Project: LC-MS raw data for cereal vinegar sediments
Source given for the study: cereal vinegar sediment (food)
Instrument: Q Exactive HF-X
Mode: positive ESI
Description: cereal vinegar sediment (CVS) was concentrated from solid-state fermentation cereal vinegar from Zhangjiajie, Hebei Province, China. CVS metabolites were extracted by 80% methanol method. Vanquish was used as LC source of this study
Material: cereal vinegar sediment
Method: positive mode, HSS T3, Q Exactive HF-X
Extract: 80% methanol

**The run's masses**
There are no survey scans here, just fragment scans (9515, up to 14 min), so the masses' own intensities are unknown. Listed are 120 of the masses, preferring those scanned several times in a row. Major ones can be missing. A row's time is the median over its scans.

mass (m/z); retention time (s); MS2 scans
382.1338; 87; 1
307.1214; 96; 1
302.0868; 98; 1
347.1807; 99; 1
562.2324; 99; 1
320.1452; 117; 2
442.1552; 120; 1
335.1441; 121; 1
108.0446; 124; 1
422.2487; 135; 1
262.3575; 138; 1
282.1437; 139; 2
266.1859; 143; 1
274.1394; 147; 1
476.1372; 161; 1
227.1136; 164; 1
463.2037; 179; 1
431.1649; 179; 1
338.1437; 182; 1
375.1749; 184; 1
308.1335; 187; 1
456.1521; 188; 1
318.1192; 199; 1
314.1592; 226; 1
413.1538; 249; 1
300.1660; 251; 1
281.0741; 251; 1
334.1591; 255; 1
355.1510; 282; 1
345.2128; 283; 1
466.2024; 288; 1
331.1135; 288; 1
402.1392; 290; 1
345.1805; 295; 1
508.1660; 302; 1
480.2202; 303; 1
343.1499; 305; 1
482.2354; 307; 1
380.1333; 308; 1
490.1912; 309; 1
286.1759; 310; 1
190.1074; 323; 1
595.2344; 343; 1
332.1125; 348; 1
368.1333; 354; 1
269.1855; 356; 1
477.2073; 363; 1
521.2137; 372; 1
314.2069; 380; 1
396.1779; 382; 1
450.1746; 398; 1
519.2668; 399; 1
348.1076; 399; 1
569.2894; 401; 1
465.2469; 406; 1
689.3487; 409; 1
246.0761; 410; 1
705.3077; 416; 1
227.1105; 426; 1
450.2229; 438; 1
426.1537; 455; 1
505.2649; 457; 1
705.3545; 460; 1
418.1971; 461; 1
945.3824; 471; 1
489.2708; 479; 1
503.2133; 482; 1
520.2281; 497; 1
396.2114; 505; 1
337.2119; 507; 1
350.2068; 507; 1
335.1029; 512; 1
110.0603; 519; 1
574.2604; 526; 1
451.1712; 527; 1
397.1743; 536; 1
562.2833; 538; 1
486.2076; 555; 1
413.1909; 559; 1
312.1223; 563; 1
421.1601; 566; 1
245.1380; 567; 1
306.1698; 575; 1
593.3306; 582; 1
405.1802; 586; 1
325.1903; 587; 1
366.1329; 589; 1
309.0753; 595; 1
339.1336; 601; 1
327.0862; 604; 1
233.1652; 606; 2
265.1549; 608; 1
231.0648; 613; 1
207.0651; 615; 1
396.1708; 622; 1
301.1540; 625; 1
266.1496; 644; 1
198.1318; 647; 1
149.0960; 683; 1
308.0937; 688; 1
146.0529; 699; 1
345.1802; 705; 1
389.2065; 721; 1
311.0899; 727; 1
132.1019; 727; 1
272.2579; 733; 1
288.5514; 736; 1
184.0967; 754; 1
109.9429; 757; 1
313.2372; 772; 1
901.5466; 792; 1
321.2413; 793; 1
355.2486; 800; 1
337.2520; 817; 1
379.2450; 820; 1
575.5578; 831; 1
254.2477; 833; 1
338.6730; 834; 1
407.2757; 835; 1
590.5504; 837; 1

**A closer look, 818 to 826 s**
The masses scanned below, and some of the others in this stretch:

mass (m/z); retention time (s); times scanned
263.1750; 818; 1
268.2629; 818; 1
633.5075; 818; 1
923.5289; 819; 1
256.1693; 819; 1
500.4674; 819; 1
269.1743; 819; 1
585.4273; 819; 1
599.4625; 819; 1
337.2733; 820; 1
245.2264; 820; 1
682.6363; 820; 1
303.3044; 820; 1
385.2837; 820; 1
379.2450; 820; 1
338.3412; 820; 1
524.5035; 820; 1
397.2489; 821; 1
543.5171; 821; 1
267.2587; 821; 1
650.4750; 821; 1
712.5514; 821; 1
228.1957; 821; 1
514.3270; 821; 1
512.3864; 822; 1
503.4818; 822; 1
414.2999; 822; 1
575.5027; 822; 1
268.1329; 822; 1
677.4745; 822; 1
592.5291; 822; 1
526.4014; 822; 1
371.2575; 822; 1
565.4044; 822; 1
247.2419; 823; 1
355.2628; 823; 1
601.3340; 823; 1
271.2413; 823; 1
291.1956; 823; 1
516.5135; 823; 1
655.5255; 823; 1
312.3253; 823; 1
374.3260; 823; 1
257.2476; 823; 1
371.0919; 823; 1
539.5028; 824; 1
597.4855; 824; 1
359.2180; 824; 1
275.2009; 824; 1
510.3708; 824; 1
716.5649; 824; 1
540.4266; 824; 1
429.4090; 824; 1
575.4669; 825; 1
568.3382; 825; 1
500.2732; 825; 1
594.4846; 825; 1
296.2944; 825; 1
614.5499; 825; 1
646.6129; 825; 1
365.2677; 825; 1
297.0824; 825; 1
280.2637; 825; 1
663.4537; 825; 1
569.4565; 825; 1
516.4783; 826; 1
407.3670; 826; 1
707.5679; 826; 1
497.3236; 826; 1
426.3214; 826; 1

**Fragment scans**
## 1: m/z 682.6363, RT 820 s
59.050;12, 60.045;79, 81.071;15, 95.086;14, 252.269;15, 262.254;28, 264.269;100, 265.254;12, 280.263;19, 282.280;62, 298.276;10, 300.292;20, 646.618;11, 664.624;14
Ion C42H84NO5+, likely [M+H]+ of C42H83NO5; structure open. Confidence 0.93. Class: Sphingolipids.
Peak formulas, by exact mass: 59.050 = C3H7O+ | 60.045 = C2H6NO+ | 81.071 = C6H9+ | 95.086 = C7H11+ | 252.269 = C17H34N+ | 262.254 = C18H32N+ | 264.269 = C18H34N+ | 265.254 = C18H33O+ | 282.280 = C18H36NO+ | 298.276 = C18H36NO2+ | 300.292 = C18H38NO2+ | 646.618 = C42H80NO3+

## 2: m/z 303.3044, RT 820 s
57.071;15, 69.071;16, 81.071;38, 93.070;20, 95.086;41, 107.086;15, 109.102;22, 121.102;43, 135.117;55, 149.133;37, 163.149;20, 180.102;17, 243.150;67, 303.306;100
Ion formula C22H39+; adduct and structure open. May be an in-source fragment. Confidence 0.98.
Peak formulas, by exact mass: 57.071 = C4H9+ | 69.071 = C5H9+ | 81.071 = C6H9+ | 93.070 = C7H9+ | 95.086 = C7H11+ | 107.086 = C8H11+ | 109.102 = C8H13+ | 121.102 = C9H13+ | 135.117 = C10H15+ | 149.133 = C11H17+ | 163.149 = C12H19+ | 303.306 = C22H39+ precursor

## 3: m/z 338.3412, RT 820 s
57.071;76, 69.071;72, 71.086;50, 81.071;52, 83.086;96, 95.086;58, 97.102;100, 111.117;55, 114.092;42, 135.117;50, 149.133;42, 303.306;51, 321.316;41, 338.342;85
Ion formula C22H44NO+; adduct and structure open. Confidence 1.00. Class: Fatty Acyls.
Peak formulas, by exact mass: 57.071 = C4H9+ | 69.071 = C5H9+ | 71.086 = C5H11+ | 81.071 = C6H9+ | 83.086 = C6H11+ | 95.086 = C7H11+ | 97.102 = C7H13+ | 111.117 = C8H15+ | 114.092 = C6H12NO+ | 135.117 = C10H15+ | 149.133 = C11H17+ | 303.306 = C22H39+ | 321.316 = C22H41O+ | 338.342 = C22H44NO+ precursor

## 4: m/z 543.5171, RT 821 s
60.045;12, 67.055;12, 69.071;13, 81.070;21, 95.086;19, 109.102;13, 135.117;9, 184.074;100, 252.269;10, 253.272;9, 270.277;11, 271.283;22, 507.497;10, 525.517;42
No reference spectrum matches. No confident formula. Low-mass fragments fit 135.117 C10H15+, 109.102 C8H13+, 95.086 C7H11+, 81.070 C6H9+, 69.071 C5H9+, 67.055 C5H7+, 60.045 C2H6NO+.

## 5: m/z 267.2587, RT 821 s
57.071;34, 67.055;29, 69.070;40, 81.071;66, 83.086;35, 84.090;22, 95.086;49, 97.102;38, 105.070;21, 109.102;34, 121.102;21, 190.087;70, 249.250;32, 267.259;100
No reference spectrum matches. No confident formula. Neutral losses: H2O to 249.250. Low-mass fragments fit 67.055 C5H7+, 57.071 C4H9+.

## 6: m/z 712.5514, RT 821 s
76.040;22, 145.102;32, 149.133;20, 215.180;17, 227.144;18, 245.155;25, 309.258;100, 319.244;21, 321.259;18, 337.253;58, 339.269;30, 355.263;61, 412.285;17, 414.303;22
Ion C44H74NO6+, likely [M+H]+ of C44H73NO6; structure open. Confidence 0.91. Class: Steroids and steroid derivatives.
Structure candidates for C44H73NO6 [M+H]+, most likely first: CCCCCCCCC=CCCCCCCCC(=O)OC1CCC2(C)C(CCC3C2CC(=O)C2(C)C(C(C)CCC(=O)NCC(=O)O)CCC32)C1 (in silico): 19% | other: 81%
Peak formulas, by exact mass: 76.040 = C2H6NO2+ | 145.102 = C11H13+ | 149.133 = C11H17+ | 215.180 = C16H23+ | 227.144 = C16H19O+ | 245.155 = C16H21O2+ | 309.258 = C23H33+ | 319.244 = C24H31+ | 321.259 = C24H33+ | 337.253 = C24H33O+ | 339.269 = C24H35O+ | 412.285 = C26H38NO3+ | 414.303 = C26H40NO3+

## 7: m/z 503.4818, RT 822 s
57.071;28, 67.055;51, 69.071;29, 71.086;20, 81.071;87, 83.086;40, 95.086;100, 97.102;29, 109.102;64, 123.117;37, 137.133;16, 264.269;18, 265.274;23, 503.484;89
Tentative composition C34H63O2+. Confidence 0.83.
Peak formulas, by exact mass: 57.071 = C4H9+ | 67.055 = C5H7+ | 69.071 = C5H9+ | 71.086 = C5H11+ | 81.071 = C6H9+ | 83.086 = C6H11+ | 95.086 = C7H11+ | 97.102 = C7H13+ | 109.102 = C8H13+ | 123.117 = C9H15+ | 137.133 = C10H17+ | 503.484 = C34H63O2+ precursor

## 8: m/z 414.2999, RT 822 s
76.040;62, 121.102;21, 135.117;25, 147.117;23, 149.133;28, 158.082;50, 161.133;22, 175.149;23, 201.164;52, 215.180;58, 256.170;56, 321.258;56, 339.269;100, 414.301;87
Ion formula C26H40NO3+; adduct and structure open. Confidence 1.00. Class: Steroids and steroid derivatives.
Peak formulas, by exact mass: 76.040 = C2H6NO2+ | 121.102 = C9H13+ | 135.117 = C10H15+ | 147.117 = C11H15+ | 149.133 = C11H17+ | 158.082 = C7H12NO3+ | 161.133 = C12H17+ | 175.149 = C13H19+ | 201.164 = C15H21+ | 215.180 = C16H23+ | 256.170 = C17H22NO+ | 321.258 = C24H33+ | 339.269 = C24H35O+ | 414.301 = C26H40NO3+ precursor

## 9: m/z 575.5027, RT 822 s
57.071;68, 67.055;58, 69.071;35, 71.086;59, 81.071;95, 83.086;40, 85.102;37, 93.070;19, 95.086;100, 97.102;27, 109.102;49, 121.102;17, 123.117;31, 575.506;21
Ion formula C37H67O4+; adduct and structure open. Confidence 1.00. Class: Glycerolipids.
Peak formulas, by exact mass: 57.071 = C4H9+ | 67.055 = C5H7+ | 69.071 = C5H9+ | 71.086 = C5H11+ | 81.071 = C6H9+ | 83.086 = C6H11+ | 85.102 = C6H13+ | 93.070 = C7H9+ | 95.086 = C7H11+ | 97.102 = C7H13+ | 109.102 = C8H13+ | 121.102 = C9H13+ | 123.117 = C9H15+ | 575.506 = C37H67O4+ precursor

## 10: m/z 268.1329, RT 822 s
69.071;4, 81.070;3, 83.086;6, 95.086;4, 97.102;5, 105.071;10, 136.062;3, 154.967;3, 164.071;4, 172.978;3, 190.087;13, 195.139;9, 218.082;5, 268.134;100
Tentative composition C17H18NO2+. Confidence 0.72.
Peak formulas, by exact mass: 69.071 = C5H9+ | 81.070 = C6H9+ | 83.086 = C6H11+ | 95.086 = C7H11+ | 97.102 = C7H13+ | 105.071 = C8H9+ | 164.071 = C9H10NO2+ | 190.087 = C11H12NO2+ | 268.134 = C17H18NO2+ precursor

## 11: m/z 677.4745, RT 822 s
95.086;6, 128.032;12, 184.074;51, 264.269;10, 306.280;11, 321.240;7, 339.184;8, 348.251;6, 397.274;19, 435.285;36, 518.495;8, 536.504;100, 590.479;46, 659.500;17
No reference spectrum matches. No confident formula. Low-mass fragments fit 95.086 C7H11+.

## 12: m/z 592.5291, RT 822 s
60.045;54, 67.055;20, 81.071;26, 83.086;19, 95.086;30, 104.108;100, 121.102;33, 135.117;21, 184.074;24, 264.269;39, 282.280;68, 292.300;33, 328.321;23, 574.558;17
Tentative composition C37H70NO4+. This ion alone may not settle the call. Confidence 0.74.
Peak formulas, by exact mass: 67.055 = C5H7+ | 81.071 = C6H9+ | 83.086 = C6H11+ | 95.086 = C7H11+ | 121.102 = C9H13+ | 135.117 = C10H15+ | 264.269 = C18H34N+ | 282.280 = C18H36NO+ | 292.300 = C20H38N+ | 328.321 = C20H42NO2+

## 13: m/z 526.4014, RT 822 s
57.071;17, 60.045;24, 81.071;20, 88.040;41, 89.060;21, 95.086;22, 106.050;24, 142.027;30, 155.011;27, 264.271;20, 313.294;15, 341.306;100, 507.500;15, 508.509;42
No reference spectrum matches. No confident formula. Low-mass fragments fit 106.050 C3H8NO3+, 95.086 C7H11+, 89.060 C4H9O2+, 88.040 C3H6NO2+, 81.071 C6H9+, 60.045 C2H6NO+. Possible markers: 89.060 (polyethylene glycol unit).

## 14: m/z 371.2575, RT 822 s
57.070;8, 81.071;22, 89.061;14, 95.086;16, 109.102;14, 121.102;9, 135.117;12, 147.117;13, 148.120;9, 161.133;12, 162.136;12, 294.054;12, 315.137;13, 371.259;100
Ion formula C24H35O3+; adduct and structure open. Confidence 0.97.
Peak formulas, by exact mass: 57.070 = C4H9+ | 81.071 = C6H9+ | 95.086 = C7H11+ | 109.102 = C8H13+ | 121.102 = C9H13+ | 135.117 = C10H15+ | 147.117 = C11H15+ | 161.133 = C12H17+ | 371.259 = C24H35O3+ precursor

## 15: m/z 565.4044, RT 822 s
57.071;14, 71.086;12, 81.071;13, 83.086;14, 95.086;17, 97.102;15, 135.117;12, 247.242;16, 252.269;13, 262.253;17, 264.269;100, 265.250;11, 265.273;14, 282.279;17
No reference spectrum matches. Tentative formulas, best first: C28H57N2O9+, score 0.08. Low-mass fragments fit 135.117 C10H15+, 97.102 C7H13+, 95.086 C7H11+, 83.086 C6H11+, 81.071 C6H9+, 71.086 C5H11+, 57.071 C4H9+.

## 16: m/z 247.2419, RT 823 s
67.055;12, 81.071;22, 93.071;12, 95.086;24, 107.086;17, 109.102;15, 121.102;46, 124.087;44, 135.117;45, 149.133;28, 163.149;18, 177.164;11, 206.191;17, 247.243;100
Ion formula C18H31+; adduct and structure open. Confidence 1.00.
Peak formulas, by exact mass: 67.055 = C5H7+ | 81.071 = C6H9+ | 93.071 = C7H9+ | 95.086 = C7H11+ | 107.086 = C8H11+ | 109.102 = C8H13+ | 121.102 = C9H13+ | 135.117 = C10H15+ | 149.133 = C11H17+ | 163.149 = C12H19+ | 177.164 = C13H21+ | 247.243 = C18H31+ precursor

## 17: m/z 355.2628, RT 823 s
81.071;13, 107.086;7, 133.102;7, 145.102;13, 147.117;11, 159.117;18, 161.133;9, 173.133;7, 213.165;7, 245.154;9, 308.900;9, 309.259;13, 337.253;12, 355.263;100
Ion formula C24H35O2+; adduct and structure open. Confidence 1.00. Class: Steroids and steroid derivatives.
Peak formulas, by exact mass: 81.071 = C6H9+ | 107.086 = C8H11+ | 133.102 = C10H13+ | 145.102 = C11H13+ | 147.117 = C11H15+ | 159.117 = C12H15+ | 161.133 = C12H17+ | 173.133 = C13H17+ | 213.165 = C16H21+ | 245.154 = C16H21O2+ | 309.259 = C23H33+ | 337.253 = C24H33O+ | 355.263 = C24H35O2+ precursor

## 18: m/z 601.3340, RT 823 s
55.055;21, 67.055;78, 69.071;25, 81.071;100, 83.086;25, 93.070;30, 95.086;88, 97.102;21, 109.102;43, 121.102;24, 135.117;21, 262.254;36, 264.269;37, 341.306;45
Probably LPI 18:0, C27H53O12P, as [M+H]+. Confidence 0.86.
Peak formulas, by exact mass: 55.055 = C4H7+ | 67.055 = C5H7+ | 69.071 = C5H9+ | 81.071 = C6H9+ | 83.086 = C6H11+ | 93.070 = C7H9+ | 95.086 = C7H11+ | 97.102 = C7H13+ | 109.102 = C8H13+ | 121.102 = C9H13+ | 135.117 = C10H15+ | 341.306 = C21H41O3+

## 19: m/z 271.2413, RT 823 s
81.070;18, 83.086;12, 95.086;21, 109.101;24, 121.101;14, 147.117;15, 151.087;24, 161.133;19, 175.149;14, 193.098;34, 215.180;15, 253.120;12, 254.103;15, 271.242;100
Tentative composition C20H31+. Confidence 0.72.
Peak formulas, by exact mass: 81.070 = C6H9+ | 83.086 = C6H11+ | 95.086 = C7H11+ | 109.101 = C8H13+ | 121.101 = C9H13+ | 147.117 = C11H15+ | 161.133 = C12H17+ | 175.149 = C13H19+ | 215.180 = C16H23+ | 271.242 = C20H31+ precursor

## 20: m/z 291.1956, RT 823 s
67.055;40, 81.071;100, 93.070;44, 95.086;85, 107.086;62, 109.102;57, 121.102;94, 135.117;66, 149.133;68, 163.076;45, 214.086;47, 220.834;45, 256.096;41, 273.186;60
Ion formula C18H27O3+; adduct and structure open. Confidence 0.98.
Peak formulas, by exact mass: 67.055 = C5H7+ | 81.071 = C6H9+ | 93.070 = C7H9+ | 95.086 = C7H11+ | 107.086 = C8H11+ | 109.102 = C8H13+ | 121.102 = C9H13+ | 135.117 = C10H15+ | 149.133 = C11H17+ | 163.076 = C10H11O2+ | 273.186 = C18H25O2+

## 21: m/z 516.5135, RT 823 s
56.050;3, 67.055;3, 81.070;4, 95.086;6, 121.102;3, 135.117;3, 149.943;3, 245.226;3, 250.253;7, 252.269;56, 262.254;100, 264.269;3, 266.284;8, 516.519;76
Probably Cer 35:1;O2, C35H69NO3, as [M+H-2H2O]+. Confidence 0.75.
Peak formulas, by exact mass: 95.086 = C7H11+ | 252.269 = C17H34N+ | 262.254 = C18H32N+ | 516.519 = C35H66NO+ precursor

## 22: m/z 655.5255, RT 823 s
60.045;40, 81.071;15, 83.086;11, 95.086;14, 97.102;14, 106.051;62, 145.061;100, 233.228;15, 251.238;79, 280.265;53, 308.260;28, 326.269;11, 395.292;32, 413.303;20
Ion C37H71N2O7+, likely [M+H]+ of C37H70N2O7; structure open. Confidence 0.99.
Peak formulas, by exact mass: 60.045 = C2H6NO+ | 81.071 = C6H9+ | 83.086 = C6H11+ | 95.086 = C7H11+ | 97.102 = C7H13+ | 106.051 = C3H8NO3+ | 145.061 = C5H9N2O3+ | 233.228 = C17H29+ | 251.238 = C17H31O+ | 280.265 = C18H34NO+ | 308.260 = C19H34NO2+ | 326.269 = C19H36NO3+ | 395.292 = C22H39N2O4+ | 413.303 = C22H41N2O5+

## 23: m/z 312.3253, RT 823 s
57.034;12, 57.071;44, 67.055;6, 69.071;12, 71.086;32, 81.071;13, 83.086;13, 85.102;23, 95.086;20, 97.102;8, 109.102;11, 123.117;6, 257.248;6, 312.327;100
Ion formula C20H42NO+; adduct and structure open. Confidence 0.94.
Peak formulas, by exact mass: 57.034 = C3H5O+ | 57.071 = C4H9+ | 67.055 = C5H7+ | 69.071 = C5H9+ | 71.086 = C5H11+ | 81.071 = C6H9+ | 83.086 = C6H11+ | 85.102 = C6H13+ | 95.086 = C7H11+ | 97.102 = C7H13+ | 109.102 = C8H13+ | 123.117 = C9H15+ | 312.327 = C20H42NO+ precursor

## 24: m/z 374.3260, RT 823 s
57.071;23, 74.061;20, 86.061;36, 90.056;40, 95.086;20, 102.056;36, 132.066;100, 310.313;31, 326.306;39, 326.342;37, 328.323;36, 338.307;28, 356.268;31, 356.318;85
Ion C21H44NO4+, likely [M+H]+ of C21H43NO4; structure open. Confidence 0.95. Class: Carboxylic acids and derivatives.
Structure candidates for C21H43NO4 [M+H]+, most likely first: CCCCCCCCCCCCCCCC(O)C(CO)NC(C)C(=O)O (in silico): 20% | other: 80%
Peak formulas, by exact mass: 57.071 = C4H9+ | 74.061 = C3H8NO+ | 86.061 = C4H8NO+ | 90.056 = C3H8NO2+ | 95.086 = C7H11+ | 102.056 = C4H8NO2+ | 132.066 = C5H10NO3+ | 326.306 = C20H40NO2+ | 328.323 = C20H42NO2+ | 338.307 = C21H40NO2+ | 356.318 = C21H42NO3+

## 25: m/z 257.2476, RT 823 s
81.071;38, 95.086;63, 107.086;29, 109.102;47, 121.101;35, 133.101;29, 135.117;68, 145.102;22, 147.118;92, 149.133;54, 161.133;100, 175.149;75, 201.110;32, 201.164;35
Tentative composition C16H33O2+.

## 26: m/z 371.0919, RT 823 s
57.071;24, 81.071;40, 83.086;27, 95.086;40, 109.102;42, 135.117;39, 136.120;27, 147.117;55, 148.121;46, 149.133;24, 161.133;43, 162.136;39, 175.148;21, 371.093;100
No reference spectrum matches. Tentative formulas, best first: C17H21Cl2N2O3+, score 0.28. Low-mass fragments fit 161.133 C12H17+, 149.133 C11H17+, 147.117 C11H15+, 135.117 C10H15+, 109.102 C8H13+, 95.086 C7H11+, 83.086 C6H11+, 81.071 C6H9+.

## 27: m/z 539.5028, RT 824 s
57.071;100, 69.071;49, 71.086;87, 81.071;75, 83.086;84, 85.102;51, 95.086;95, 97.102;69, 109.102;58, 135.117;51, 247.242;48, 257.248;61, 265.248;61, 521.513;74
Ion formula C34H67O4+; adduct and structure open. Confidence 0.98.
Peak formulas, by exact mass: 57.071 = C4H9+ | 69.071 = C5H9+ | 71.086 = C5H11+ | 81.071 = C6H9+ | 83.086 = C6H11+ | 85.102 = C6H13+ | 95.086 = C7H11+ | 97.102 = C7H13+ | 109.102 = C8H13+ | 135.117 = C10H15+ | 247.242 = C18H31+

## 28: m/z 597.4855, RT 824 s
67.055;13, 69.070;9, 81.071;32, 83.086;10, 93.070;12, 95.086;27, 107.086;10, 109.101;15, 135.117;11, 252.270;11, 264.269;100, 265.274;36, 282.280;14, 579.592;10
Ion formula C37H66NaO4+; adduct and structure open. A better scan would help confirm this.

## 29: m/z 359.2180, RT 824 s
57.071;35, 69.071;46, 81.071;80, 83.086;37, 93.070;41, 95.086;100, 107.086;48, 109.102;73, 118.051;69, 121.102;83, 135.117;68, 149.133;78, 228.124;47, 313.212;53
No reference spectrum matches. Tentative formulas, best first: C17H31N2O6+, score 0.69. Top candidate: [M+H]+ of C17H30N2O6. If C17H31N2O6+: fragment formulas: 228.124 C11H18NO4+, 149.133 C11H17+, 135.117 C10H15+, 121.102 C9H13+, 118.051 C4H8NO3+, 109.102 C8H13+, 107.086 C8H11+, 95.086 C7H11+, 93.070 C7H9+, 83.086 C6H11+, 81.071 C6H9+, 69.071 C5H9+, 57.071 C4H9+.

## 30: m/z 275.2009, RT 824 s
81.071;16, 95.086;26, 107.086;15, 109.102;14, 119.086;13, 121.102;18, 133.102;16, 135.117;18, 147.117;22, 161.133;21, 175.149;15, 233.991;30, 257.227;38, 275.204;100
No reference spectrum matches. No confident formula. Low-mass fragments fit 161.133 C12H17+, 147.117 C11H15+, 135.117 C10H15+, 133.102 C10H13+, 121.102 C9H13+, 119.086 C9H11+, 109.102 C8H13+, 107.086 C8H11+, 95.086 C7H11+, 81.071 C6H9+.

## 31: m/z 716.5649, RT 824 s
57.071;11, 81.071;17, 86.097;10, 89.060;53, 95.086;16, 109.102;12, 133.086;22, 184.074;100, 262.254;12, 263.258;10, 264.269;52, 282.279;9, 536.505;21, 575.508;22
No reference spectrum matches. No confident formula. Neutral losses: C6H12O6 to 536.505. Low-mass fragments fit 133.086 C6H13O3+, 109.102 C8H13+, 95.086 C7H11+, 89.060 C4H9O2+, 86.097 C5H12N+, 81.071 C6H9+, 57.071 C4H9+. Possible markers: 133.086 (polyethylene glycol unit), 89.060 (polyethylene glycol unit).

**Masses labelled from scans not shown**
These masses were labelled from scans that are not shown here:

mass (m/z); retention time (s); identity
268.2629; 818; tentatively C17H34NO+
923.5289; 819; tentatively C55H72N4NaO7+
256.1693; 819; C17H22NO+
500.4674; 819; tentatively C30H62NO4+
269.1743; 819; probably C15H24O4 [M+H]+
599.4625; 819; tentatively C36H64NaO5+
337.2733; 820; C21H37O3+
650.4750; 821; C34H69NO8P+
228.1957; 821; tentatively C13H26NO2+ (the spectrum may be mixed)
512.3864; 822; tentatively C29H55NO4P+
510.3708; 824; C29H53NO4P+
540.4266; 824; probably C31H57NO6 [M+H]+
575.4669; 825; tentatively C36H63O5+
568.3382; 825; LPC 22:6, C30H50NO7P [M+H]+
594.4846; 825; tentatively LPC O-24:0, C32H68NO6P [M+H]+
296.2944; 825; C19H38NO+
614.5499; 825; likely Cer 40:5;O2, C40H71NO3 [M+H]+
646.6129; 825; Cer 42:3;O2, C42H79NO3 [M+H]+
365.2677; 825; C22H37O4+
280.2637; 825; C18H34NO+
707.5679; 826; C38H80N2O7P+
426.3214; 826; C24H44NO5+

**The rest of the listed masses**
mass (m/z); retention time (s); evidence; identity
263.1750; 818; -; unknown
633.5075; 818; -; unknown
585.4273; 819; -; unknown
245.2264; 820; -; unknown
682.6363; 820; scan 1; probably C42H83NO5 [M+H]+
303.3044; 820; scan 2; C22H39+
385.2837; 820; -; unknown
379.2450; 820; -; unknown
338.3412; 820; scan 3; C22H44NO+
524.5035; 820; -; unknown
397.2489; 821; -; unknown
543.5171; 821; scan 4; unknown
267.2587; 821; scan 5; unknown
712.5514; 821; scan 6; probably C44H73NO6 [M+H]+
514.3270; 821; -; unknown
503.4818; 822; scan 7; tentatively C34H63O2+
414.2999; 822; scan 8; C26H40NO3+
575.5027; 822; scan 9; C37H67O4+
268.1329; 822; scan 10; tentatively C17H18NO2+
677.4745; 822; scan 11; unknown
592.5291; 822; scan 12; tentatively C37H70NO4+
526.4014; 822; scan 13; unknown
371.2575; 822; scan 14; C24H35O3+
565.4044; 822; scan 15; unknown
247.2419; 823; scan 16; C18H31+
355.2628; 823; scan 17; C24H35O2+
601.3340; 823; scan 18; likely LPI 18:0, C27H53O12P [M+H]+
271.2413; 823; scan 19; tentatively C20H31+
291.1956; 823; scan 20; C18H27O3+
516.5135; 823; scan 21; likely Cer 35:1;O2, C35H69NO3 [M+H-2H2O]+
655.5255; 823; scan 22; probably C37H70N2O7 [M+H]+
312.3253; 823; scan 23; C20H42NO+
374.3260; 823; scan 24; probably C21H43NO4 [M+H]+
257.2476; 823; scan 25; tentatively C16H33O2+
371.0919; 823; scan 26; unknown
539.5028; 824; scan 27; C34H67O4+
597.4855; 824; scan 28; probably C37H66NaO4+
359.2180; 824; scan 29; unknown
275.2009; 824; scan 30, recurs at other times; unknown (perhaps background, or a peak's tail)
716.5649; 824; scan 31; unknown
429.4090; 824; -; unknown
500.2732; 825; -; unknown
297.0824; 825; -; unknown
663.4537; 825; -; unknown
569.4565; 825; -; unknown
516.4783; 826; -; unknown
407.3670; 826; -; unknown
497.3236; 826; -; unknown